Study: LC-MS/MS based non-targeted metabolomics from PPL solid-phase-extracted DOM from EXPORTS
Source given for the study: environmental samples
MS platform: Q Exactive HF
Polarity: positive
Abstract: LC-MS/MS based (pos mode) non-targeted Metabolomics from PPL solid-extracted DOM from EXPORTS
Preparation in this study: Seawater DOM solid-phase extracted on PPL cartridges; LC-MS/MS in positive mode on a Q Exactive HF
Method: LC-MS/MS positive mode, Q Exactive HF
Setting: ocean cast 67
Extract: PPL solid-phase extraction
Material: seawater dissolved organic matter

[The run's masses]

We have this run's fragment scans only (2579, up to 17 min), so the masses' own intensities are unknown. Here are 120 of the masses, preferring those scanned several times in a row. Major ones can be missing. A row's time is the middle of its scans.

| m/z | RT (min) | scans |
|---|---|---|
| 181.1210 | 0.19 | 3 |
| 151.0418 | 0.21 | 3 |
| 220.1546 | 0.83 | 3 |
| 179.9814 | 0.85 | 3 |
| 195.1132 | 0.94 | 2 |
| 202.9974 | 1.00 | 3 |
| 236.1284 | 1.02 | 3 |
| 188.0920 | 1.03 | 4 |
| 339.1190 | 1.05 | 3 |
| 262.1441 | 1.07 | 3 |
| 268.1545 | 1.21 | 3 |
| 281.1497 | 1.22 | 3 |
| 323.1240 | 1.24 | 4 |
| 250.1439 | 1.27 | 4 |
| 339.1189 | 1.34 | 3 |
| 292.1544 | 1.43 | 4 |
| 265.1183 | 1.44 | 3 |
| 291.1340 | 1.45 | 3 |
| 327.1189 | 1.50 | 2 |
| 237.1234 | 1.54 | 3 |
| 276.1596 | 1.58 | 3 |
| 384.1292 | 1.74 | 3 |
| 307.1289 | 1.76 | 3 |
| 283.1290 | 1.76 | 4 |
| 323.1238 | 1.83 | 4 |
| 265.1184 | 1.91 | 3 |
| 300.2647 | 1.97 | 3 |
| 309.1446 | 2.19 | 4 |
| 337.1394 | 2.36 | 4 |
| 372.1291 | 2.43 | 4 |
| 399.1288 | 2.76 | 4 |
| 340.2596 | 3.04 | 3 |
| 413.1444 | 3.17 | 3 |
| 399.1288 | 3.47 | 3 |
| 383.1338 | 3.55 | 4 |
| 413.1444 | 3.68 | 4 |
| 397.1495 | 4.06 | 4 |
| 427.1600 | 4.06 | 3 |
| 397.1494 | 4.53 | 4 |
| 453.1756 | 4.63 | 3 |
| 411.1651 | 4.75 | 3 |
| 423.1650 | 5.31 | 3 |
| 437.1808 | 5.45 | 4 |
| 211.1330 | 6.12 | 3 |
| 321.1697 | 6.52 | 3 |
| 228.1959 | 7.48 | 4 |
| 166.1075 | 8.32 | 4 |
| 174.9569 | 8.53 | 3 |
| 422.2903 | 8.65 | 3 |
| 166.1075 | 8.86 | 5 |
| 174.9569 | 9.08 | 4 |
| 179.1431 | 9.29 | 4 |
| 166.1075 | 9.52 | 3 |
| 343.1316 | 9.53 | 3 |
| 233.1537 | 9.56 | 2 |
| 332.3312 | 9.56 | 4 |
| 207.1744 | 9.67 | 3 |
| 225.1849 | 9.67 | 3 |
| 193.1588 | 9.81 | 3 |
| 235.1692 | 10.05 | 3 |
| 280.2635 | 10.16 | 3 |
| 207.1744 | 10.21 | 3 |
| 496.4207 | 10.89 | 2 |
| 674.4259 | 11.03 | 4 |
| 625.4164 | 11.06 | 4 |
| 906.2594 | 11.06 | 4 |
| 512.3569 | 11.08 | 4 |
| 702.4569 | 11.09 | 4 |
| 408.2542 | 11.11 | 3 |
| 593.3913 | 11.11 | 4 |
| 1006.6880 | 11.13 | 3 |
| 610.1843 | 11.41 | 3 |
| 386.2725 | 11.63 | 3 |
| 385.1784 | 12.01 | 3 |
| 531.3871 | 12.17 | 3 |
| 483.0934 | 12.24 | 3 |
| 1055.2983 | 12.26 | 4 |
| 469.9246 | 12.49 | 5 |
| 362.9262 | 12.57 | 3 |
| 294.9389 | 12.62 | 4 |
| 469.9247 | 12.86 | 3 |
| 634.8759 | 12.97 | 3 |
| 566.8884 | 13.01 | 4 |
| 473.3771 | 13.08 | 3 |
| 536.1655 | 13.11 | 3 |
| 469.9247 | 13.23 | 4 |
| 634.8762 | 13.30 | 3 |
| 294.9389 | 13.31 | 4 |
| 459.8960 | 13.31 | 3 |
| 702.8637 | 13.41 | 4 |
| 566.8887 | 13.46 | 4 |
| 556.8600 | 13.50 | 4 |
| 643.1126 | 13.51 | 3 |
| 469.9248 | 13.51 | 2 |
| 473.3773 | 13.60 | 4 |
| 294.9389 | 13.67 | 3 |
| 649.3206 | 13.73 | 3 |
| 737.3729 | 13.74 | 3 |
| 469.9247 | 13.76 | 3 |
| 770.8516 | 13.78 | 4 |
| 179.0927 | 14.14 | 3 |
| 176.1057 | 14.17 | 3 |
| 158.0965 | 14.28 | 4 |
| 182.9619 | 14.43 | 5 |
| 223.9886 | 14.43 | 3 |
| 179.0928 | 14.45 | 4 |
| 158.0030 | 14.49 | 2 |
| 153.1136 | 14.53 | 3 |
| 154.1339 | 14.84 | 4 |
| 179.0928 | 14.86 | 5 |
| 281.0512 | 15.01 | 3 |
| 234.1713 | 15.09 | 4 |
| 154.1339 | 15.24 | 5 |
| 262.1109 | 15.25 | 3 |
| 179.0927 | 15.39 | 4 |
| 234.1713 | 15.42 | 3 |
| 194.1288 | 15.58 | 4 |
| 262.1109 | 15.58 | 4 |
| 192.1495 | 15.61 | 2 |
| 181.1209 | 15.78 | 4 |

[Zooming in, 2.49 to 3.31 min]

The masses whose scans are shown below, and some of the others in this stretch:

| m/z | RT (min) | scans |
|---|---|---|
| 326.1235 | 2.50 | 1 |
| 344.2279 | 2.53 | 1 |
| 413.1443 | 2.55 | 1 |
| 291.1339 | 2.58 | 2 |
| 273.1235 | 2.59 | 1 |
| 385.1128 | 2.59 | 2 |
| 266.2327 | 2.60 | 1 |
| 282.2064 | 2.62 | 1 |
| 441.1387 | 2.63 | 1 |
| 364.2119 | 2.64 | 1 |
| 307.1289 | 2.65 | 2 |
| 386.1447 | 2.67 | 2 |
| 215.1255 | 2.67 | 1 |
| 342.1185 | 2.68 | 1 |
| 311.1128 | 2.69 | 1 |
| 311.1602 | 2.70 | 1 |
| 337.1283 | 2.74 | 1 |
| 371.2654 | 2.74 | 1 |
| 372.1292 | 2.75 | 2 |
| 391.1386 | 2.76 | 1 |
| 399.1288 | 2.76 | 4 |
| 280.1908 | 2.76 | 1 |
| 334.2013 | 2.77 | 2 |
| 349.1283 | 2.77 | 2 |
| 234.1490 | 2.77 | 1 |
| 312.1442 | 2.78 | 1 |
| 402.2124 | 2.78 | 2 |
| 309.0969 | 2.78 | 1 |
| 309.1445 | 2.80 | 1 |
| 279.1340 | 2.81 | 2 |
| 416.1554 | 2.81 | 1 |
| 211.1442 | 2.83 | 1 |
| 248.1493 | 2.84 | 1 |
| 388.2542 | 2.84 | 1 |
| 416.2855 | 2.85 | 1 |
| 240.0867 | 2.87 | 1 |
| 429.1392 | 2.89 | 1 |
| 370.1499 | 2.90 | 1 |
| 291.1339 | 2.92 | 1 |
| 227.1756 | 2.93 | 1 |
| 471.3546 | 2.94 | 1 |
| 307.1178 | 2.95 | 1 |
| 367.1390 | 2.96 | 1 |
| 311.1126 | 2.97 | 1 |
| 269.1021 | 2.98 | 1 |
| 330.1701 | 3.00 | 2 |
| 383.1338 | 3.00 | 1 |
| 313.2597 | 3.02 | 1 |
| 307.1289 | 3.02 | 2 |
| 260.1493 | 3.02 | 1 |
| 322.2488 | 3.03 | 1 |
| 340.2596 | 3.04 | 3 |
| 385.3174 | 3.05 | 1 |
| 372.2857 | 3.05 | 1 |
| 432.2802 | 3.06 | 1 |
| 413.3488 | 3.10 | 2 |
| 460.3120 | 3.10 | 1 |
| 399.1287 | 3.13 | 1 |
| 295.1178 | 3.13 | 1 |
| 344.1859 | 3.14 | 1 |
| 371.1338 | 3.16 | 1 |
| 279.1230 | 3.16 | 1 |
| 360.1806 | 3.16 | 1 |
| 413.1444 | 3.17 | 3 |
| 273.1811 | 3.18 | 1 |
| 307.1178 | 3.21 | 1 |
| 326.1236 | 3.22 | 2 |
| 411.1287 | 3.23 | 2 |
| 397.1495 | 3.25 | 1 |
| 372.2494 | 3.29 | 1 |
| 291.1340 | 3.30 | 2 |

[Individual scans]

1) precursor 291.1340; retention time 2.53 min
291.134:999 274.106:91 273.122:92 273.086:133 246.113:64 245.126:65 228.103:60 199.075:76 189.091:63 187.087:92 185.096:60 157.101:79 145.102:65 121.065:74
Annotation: Ion formula C15H19N2O4+; adduct and structure open. A better scan would help confirm this.
Peaks:
- 121.065 C8H9O+
- 145.102 C11H13+
- 157.101 C12H13+
- 185.096 C13H13O+
- 187.087 C11H11N2O+
- 189.091 C12H13O2+
- 199.075 C13H11O2+
- 228.103 C14H14NO2+
- 246.113 C14H16NO3+
- 291.134 C15H19N2O4+ precursor

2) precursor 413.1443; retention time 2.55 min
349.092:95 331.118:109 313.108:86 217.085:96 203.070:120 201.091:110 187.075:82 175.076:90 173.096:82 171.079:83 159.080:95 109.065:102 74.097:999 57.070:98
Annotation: Ion formula probably C19H25O10+. This spectrum alone may not be enough to confirm it. Much of the strong signal is not assigned to this ion.

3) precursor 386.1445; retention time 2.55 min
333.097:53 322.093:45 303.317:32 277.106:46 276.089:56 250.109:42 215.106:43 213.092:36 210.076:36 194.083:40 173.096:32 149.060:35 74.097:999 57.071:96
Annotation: Ion formula probably C17H24NO9+. This ion alone may not settle the call.
Peaks:
- 57.071 C4H9+
- 74.097 C4H12N+
- 194.083 C10H12NO3+
- 250.109 C13H16NO4+
- 322.093 C15H16NO7+

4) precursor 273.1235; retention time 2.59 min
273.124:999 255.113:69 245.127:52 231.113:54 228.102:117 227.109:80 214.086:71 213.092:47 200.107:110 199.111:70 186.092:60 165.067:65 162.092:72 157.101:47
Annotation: Ion formula probably C15H17N2O3+.
Peaks:
- 157.101 C12H13+
- 162.092 C10H12NO+
- 165.067 C8H9N2O2+
- 186.092 C12H12NO+
- 200.107 C13H14NO+
- 213.092 C14H13O2+
- 228.102 C14H14NO2+
- 231.113 C13H15N2O2+
- 255.113 C15H15N2O2+
- 273.124 C15H17N2O3+ precursor

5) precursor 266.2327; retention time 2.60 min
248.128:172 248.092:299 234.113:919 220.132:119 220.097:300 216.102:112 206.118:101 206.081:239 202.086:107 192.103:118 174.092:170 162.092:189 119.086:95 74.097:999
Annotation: Ion formula probably C13H32NO4+. This spectrum alone may not be enough to confirm it. Much of the strong signal is not assigned to this ion.

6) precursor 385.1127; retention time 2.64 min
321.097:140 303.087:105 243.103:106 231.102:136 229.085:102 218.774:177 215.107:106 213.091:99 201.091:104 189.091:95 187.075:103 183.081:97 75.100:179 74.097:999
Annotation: Ion formula probably C17H21O10+. A better scan would help confirm this. Much of the strong signal is not assigned to this ion.

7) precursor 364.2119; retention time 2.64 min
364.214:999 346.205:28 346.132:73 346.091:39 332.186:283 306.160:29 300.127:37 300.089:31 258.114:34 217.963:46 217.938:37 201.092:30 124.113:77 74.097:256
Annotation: Ion formula probably C20H30NO5+.
Peaks:
- 74.097 C4H12N+
- 124.113 C8H14N+
- 201.092 C13H13O2+
- 332.186 C19H26NO4+
- 364.214 C20H30NO5+ precursor

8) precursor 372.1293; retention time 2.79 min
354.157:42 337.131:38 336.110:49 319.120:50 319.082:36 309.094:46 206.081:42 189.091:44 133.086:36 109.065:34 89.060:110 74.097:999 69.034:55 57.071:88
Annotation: Ion formula probably C16H22NO9+.
Peaks:
- 57.071 C4H9+
- 69.034 C4H5O+
- 74.097 C4H12N+
- 89.060 C4H9O2+
- 189.091 C12H13O2+
- 206.081 C11H12NO3+
- 336.110 C16H18NO7+

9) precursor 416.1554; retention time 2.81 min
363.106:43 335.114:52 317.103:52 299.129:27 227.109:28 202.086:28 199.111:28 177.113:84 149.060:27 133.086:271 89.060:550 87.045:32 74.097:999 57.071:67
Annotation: Ion formula probably C18H26NO10+.
Peaks:
- 57.071 C4H9+
- 89.060 C4H9O2+
- 133.086 C6H13O3+
- 177.113 C8H17O4+
- 317.103 C17H17O6+
- 335.114 C17H19O7+

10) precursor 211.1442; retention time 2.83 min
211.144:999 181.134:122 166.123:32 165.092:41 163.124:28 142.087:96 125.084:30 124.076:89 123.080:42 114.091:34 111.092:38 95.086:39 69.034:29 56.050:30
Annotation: Ion formula probably C11H19N2O2+.
Peaks:
- 56.050 C3H6N+
- 69.034 C4H5O+
- 95.086 C7H11+
- 111.092 C6H11N2+
- 114.091 C6H12NO+
- 123.080 C8H11O+
- 124.076 C7H10NO+
- 142.087 C7H12NO2+
- 163.124 C10H15N2+
- 165.092 C10H13O2+
- 166.123 C10H16NO+
- 181.134 C10H17N2O+
- 211.144 C11H19N2O2+ precursor

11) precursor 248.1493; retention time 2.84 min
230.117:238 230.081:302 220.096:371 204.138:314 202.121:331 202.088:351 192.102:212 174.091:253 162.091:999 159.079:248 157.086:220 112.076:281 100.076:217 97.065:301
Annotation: Ion formula probably C11H22NO5+. A better scan would help confirm this.

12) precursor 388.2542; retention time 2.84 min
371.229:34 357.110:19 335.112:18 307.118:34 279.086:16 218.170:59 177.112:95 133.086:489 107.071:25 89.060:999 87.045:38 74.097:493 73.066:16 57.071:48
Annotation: Ion formula C16H38NO9+; adduct and structure open. Class: Organooxygen compounds.
Peaks:
- 57.071 C4H9+
- 89.060 C4H9O2+
- 133.086 C6H13O3+
- 177.112 C8H17O4+

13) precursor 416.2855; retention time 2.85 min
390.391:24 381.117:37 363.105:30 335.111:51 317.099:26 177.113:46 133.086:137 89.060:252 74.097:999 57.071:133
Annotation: Ion formula probably C18H42NO9+.
Peaks:
- 57.071 C4H9+
- 89.060 C4H9O2+
- 133.086 C6H13O3+
- 177.113 C8H17O4+

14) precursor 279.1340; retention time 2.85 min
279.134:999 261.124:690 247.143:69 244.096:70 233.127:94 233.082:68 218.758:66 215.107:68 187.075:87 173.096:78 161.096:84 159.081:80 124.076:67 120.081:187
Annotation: Ion formula probably C14H19N2O4+.
Peaks:
- 120.081 C8H10N+
- 124.076 C7H10NO+
- 159.081 C11H11O+
- 161.096 C11H13O+
- 173.096 C12H13O+
- 187.075 C12H11O2+
- 233.082 C13H13O4+
- 261.124 C14H17N2O3+
- 279.134 C14H19N2O4+ precursor

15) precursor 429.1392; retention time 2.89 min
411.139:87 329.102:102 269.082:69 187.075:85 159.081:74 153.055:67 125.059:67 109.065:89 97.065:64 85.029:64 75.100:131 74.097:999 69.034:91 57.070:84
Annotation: Ion formula probably C19H25O11+. This ion alone may not settle the call. Much of the strong signal is not assigned to this ion.

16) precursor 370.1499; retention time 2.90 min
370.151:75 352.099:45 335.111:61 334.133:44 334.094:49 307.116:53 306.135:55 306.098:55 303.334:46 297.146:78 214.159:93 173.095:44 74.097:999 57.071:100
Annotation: Ion formula probably C17H24NO8+.
Peaks:
- 57.071 C4H9+
- 74.097 C4H12N+
- 214.159 C15H20N+
- 306.098 C15H16NO6+
- 306.135 C16H20NO5+
- 370.151 C17H24NO8+ precursor

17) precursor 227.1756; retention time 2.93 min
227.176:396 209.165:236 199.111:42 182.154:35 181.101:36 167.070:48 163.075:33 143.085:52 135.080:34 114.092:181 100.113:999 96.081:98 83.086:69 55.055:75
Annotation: Likely formula C12H22N2O2 ([M+H]+, ion C12H23N2O2+).
Peaks:
- 55.055 C4H7+
- 83.086 C6H11+
- 96.081 C6H10N+
- 100.113 C6H14N+
- 114.092 C6H12NO+
- 209.165 C12H21N2O+
- 227.176 C12H23N2O2+ precursor

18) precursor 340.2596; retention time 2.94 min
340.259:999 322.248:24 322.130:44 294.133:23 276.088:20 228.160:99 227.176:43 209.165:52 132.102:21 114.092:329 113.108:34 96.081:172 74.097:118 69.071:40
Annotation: Ion formula probably C18H34N3O3+.
Peaks:
- 69.071 C5H9+
- 74.097 C4H12N+
- 96.081 C6H10N+
- 113.108 C6H13N2+
- 114.092 C6H12NO+
- 132.102 C6H14NO2+
- 209.165 C12H21N2O+
- 227.176 C12H23N2O2+
- 228.160 C12H22NO3+
- 340.259 C18H34N3O3+ precursor
Possible structures (probability):
- 0.18 6-[6-(6-aminohexanoylamino)hexanoylamino]hexanoic acid, NCCCCCC(=O)NCCCCCC(=O)NCCCCCC(=O)O as [M+H-H2O]+
- 0.16 O=C1CCCCCNC(=O)CCCCCNC(=O)CCCCCN1 as [M+H]+
- 0.66 not listed

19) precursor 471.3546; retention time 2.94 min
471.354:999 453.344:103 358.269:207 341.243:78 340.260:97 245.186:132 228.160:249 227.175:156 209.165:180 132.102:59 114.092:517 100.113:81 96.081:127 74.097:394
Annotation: [M+H]+ of C24H46N4O5, probably NCCCCCC(=O)NCCCCCC(=O)NCCCCCC(=O)NCCCCCC(=O)O. Class: Fatty Acyls.
Peaks:
- 74.097 C4H12N+ from *CCCCN
- 96.081 C6H10N+
- 100.113 C6H14N+
- 114.092 C6H12NO+ from *C(=O)CCCCCN
- 132.102 C6H14NO2+ from *NCCCCCC(=O)O
- 209.165 C12H21N2O+
- 228.160 C12H22NO3+ from *CCCCCC(=O)NCCCCCC(=O)O
- 245.186 C12H25N2O3+ from *NCCCCCC(=O)NCCCCCC(=O)O
- 340.260 C18H34N3O3+ from *C(=O)CCCCCNC(=O)CCCCCNC(=O)CCCCCN
- 453.344 C24H45N4O4+
- 471.354 C24H47N4O5+ precursor
Possible structures for C24H46N4O5 [M+H]+ (probability):
- 0.75 NCCCCCC(=O)NCCCCCC(=O)NCCCCCC(=O)NCCCCCC(=O)O
- 0.25 not listed

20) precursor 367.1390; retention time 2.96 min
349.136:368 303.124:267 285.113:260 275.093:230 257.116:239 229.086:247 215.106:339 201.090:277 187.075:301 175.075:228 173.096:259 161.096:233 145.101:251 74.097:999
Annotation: Likely formula C18H22O8 ([M+H]+, ion C18H23O8+).
Peaks:
- 145.101 C11H13+
- 161.096 C11H13O+
- 173.096 C12H13O+
- 175.075 C11H11O2+
- 187.075 C12H11O2+
- 229.086 C14H13O3+
- 285.113 C17H17O4+
- 303.124 C17H19O5+

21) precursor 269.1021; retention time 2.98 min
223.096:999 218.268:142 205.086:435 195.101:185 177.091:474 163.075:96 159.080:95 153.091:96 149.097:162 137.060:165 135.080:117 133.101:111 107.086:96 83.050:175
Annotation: Likely formula C13H16O6 ([M+H]+, ion C13H17O6+).
Peaks:
- 83.050 C5H7O+
- 107.086 C8H11+
- 133.101 C10H13+
- 135.080 C9H11O+
- 137.060 C8H9O2+
- 149.097 C10H13O+
- 153.091 C9H13O2+
- 159.080 C11H11O+
- 163.075 C10H11O2+
- 177.091 C11H13O2+
- 195.101 C11H15O3+
- 205.086 C12H13O3+

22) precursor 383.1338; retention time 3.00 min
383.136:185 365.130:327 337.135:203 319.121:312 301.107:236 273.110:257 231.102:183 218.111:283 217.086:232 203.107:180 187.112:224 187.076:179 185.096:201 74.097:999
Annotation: Likely formula C18H22O9 ([M+H]+, ion C18H23O9+).
Peaks:
- 185.096 C13H13O+
- 187.076 C12H11O2+
- 187.112 C13H15O+
- 203.107 C13H15O2+
- 217.086 C13H13O3+
- 231.102 C14H15O3+
- 301.107 C17H17O5+
- 383.136 C18H23O9+ precursor

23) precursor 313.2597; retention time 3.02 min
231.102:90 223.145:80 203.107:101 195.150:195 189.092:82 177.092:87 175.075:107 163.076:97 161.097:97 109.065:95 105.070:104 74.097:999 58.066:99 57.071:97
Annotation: Fragments with one fitting formula: 109.065 C7H9O+, 105.070 C8H9+, 74.097 C4H12N+. Ranked ion formulas (unconfirmed): C16H33N4O2+, score 0.24.

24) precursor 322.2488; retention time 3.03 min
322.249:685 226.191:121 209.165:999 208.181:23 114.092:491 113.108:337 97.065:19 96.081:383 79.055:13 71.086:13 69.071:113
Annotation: Ion formula probably C18H32N3O2+.
Peaks:
- 69.071 C5H9+
- 96.081 C6H10N+
- 113.108 C6H13N2+
- 114.092 C6H12NO+
- 209.165 C12H21N2O+
- 226.191 C12H24N3O+
- 322.249 C18H32N3O2+ precursor

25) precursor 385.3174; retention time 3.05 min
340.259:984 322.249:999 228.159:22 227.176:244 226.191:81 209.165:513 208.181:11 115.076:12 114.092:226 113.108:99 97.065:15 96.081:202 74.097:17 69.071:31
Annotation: Precursor loses C2H7N to 340.259. Fragments with one fitting formula: 114.092 C6H12NO+, 113.108 C6H13N2+, 96.081 C6H10N+.

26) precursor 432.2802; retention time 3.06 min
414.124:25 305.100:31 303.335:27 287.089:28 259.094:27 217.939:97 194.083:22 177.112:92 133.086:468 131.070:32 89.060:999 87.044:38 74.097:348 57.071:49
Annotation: Ion formula C18H42NO10+; adduct and structure open. Class: Organooxygen compounds.
Peaks:
- 57.071 C4H9+
- 89.060 C4H9O2+
- 133.086 C6H13O3+
- 177.112 C8H17O4+

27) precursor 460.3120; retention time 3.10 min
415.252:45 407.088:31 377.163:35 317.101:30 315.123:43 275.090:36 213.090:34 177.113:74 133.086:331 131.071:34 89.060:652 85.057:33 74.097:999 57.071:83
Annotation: Ion formula probably C20H46NO10+.
Peaks:
- 57.071 C4H9+
- 89.060 C4H9O2+
- 133.086 C6H13O3+
- 177.113 C8H17O4+

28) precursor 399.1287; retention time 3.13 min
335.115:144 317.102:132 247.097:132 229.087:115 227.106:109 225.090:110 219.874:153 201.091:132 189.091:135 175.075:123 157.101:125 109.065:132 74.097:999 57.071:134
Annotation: Ion formula probably C18H23O10+. A better scan would help confirm this.

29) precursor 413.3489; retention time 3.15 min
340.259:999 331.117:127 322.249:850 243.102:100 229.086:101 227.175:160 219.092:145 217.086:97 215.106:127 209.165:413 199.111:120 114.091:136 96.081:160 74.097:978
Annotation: Ion formula C22H45N4O3+; adduct and structure open. A better scan would help confirm this.

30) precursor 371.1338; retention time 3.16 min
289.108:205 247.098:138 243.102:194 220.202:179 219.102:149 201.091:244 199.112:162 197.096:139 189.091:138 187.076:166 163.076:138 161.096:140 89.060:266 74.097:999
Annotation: Likely formula C17H22O9 ([M+H]+, ion C17H23O9+).
Peaks:
- 89.060 C4H9O2+
- 163.076 C10H11O2+
- 187.076 C12H11O2+
- 189.091 C12H13O2+
- 197.096 C14H13O+
- 199.112 C14H15O+
- 201.091 C13H13O2+
- 219.102 C13H15O3+
- 243.102 C15H15O3+
- 247.098 C14H15O4+
- 289.108 C16H17O5+

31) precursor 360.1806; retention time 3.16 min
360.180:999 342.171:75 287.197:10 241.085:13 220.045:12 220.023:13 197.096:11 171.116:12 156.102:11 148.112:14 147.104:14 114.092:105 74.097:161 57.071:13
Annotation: Precursor loses H2O to 342.171. Ranked ion formulas (unconfirmed): C20H26NO5+, score 0.96. Top candidate: [M+H]+ of C20H25NO5. If C20H26NO5+: assigned ions: 342.171 C20H24NO4+, 197.096 C14H13O+, 156.102 C8H14NO2+, 148.112 C10H14N+, 114.092 C6H12NO+, 74.097 C4H12N+, 57.071 C4H9+.

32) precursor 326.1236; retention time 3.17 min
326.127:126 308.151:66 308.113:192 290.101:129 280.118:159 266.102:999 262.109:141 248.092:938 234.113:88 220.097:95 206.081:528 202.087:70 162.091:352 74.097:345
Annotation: Likely formula C15H19NO7 ([M+H]+, ion C15H20NO7+).
Peaks:
- 74.097 C4H12N+
- 162.091 C10H12NO+
- 202.087 C12H12NO2+
- 206.081 C11H12NO3+
- 220.097 C12H14NO3+
- 234.113 C13H16NO3+
- 248.092 C13H14NO4+
- 262.109 C14H16NO4+
- 266.102 C13H16NO5+
- 280.118 C14H18NO5+
- 308.113 C15H18NO6+
- 326.127 C15H20NO7+ precursor

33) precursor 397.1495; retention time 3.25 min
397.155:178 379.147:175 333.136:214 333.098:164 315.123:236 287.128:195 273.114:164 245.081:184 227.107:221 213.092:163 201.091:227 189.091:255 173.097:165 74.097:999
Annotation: Likely formula C19H24O9 ([M+H]+, ion C19H25O9+).
Peaks:
- 173.097 C12H13O+
- 189.091 C12H13O2+
- 201.091 C13H13O2+
- 213.092 C14H13O2+
- 227.107 C15H15O2+
- 245.081 C14H13O4+
- 273.114 C16H17O4+
- 315.123 C18H19O5+
- 333.098 C17H17O7+
- 397.155 C19H25O9+ precursor

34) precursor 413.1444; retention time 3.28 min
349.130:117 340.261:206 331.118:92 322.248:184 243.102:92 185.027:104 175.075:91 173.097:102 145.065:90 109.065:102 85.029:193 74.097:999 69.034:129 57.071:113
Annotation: Likely formula C19H24O10 ([M+H]+, ion C19H25O10+). Much of the strong signal is not assigned to this ion.

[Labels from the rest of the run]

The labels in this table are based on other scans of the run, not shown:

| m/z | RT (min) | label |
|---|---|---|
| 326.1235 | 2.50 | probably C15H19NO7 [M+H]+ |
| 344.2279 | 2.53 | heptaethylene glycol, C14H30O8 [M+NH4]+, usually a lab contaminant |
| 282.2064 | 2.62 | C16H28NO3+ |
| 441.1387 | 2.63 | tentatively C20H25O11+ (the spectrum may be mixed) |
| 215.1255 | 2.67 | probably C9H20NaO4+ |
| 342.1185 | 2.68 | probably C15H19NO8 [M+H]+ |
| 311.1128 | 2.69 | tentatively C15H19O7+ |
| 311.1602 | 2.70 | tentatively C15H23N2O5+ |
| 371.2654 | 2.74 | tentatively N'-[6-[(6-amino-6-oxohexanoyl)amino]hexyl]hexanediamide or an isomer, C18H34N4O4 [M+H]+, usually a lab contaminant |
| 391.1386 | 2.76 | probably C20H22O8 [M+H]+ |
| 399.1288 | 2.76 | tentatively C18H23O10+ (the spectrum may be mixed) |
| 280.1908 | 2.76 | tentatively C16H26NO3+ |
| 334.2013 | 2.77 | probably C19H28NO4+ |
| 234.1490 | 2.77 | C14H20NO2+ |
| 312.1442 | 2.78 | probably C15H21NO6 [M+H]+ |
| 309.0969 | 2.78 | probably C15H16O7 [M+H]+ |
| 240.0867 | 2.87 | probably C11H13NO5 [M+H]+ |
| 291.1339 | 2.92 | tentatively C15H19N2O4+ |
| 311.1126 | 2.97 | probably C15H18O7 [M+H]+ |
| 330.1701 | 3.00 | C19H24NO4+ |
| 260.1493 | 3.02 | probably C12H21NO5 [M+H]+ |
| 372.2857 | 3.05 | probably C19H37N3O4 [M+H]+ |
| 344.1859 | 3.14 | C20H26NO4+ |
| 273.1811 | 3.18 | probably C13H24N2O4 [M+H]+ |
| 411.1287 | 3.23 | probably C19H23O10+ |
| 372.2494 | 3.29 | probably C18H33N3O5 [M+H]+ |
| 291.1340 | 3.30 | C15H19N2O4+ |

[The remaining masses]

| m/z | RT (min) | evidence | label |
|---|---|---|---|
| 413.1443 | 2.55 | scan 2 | tentatively C19H25O10+ (the spectrum may be mixed) |
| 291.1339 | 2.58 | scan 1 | probably C15H19N2O4+ |
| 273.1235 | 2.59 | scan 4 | tentatively C15H17N2O3+ |
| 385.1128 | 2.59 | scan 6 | tentatively C17H21O10+ (the spectrum may be mixed) |
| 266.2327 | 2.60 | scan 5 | tentatively C13H32NO4+ (the spectrum may be mixed) |
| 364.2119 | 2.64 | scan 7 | tentatively C20H30NO5+ |
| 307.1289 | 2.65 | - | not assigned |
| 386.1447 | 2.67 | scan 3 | tentatively C17H24NO9+ |
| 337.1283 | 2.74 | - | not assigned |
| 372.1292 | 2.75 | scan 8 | tentatively C16H22NO9+ |
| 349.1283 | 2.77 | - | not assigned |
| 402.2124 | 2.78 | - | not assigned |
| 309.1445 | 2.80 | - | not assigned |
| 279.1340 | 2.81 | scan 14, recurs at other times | tentatively C14H19N2O4+ (perhaps background, or a peak's tail) |
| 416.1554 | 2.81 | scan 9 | tentatively C18H26NO10+ |
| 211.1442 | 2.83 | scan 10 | tentatively C11H19N2O2+ |
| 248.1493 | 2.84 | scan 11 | tentatively C11H22NO5+ |
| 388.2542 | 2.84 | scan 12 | C16H38NO9+ |
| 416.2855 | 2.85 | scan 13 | tentatively C18H42NO9+, in a PEG-type series, so probably a contaminant |
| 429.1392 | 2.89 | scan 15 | tentatively C19H25O11+ (the spectrum may be mixed) |
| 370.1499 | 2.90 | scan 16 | tentatively C17H24NO8+ |
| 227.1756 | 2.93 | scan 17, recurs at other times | probably C12H22N2O2 [M+H]+ (perhaps background, or a peak's tail) |
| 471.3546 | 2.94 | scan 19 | likely NCCCCCC(=O)NCCCCCC(=O)NCCCCCC(=O)NCCCCCC(=O)O, C24H46N4O5 [M+H]+, usually a lab contaminant |
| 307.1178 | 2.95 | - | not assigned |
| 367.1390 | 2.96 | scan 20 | probably C18H22O8 [M+H]+ |
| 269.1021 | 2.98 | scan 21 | probably C13H16O6 [M+H]+ |
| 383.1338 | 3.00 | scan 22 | probably C18H22O9 [M+H]+ |
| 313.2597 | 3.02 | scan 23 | not assigned |
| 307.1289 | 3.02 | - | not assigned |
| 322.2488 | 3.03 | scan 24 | tentatively C18H32N3O2+ |
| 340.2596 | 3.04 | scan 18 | tentatively C18H34N3O3+ |
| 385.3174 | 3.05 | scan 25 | not assigned |
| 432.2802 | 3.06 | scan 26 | C18H42NO10+ |
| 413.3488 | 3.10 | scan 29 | probably C22H45N4O3+ |
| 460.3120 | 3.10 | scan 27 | tentatively C20H46NO10+, in a PEG-type series, so probably a contaminant |
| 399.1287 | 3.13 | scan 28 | tentatively C18H23O10+ |
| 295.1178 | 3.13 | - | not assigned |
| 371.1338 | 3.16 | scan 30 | probably C17H22O9 [M+H]+ |
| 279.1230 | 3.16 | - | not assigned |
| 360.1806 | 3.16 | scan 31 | not assigned |
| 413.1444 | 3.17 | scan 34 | probably C19H24O10 [M+H]+ (the spectrum may be mixed) |
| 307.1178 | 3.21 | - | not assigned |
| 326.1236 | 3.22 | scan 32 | probably C15H19NO7 [M+H]+ |
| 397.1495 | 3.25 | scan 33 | probably C19H24O9 [M+H]+ |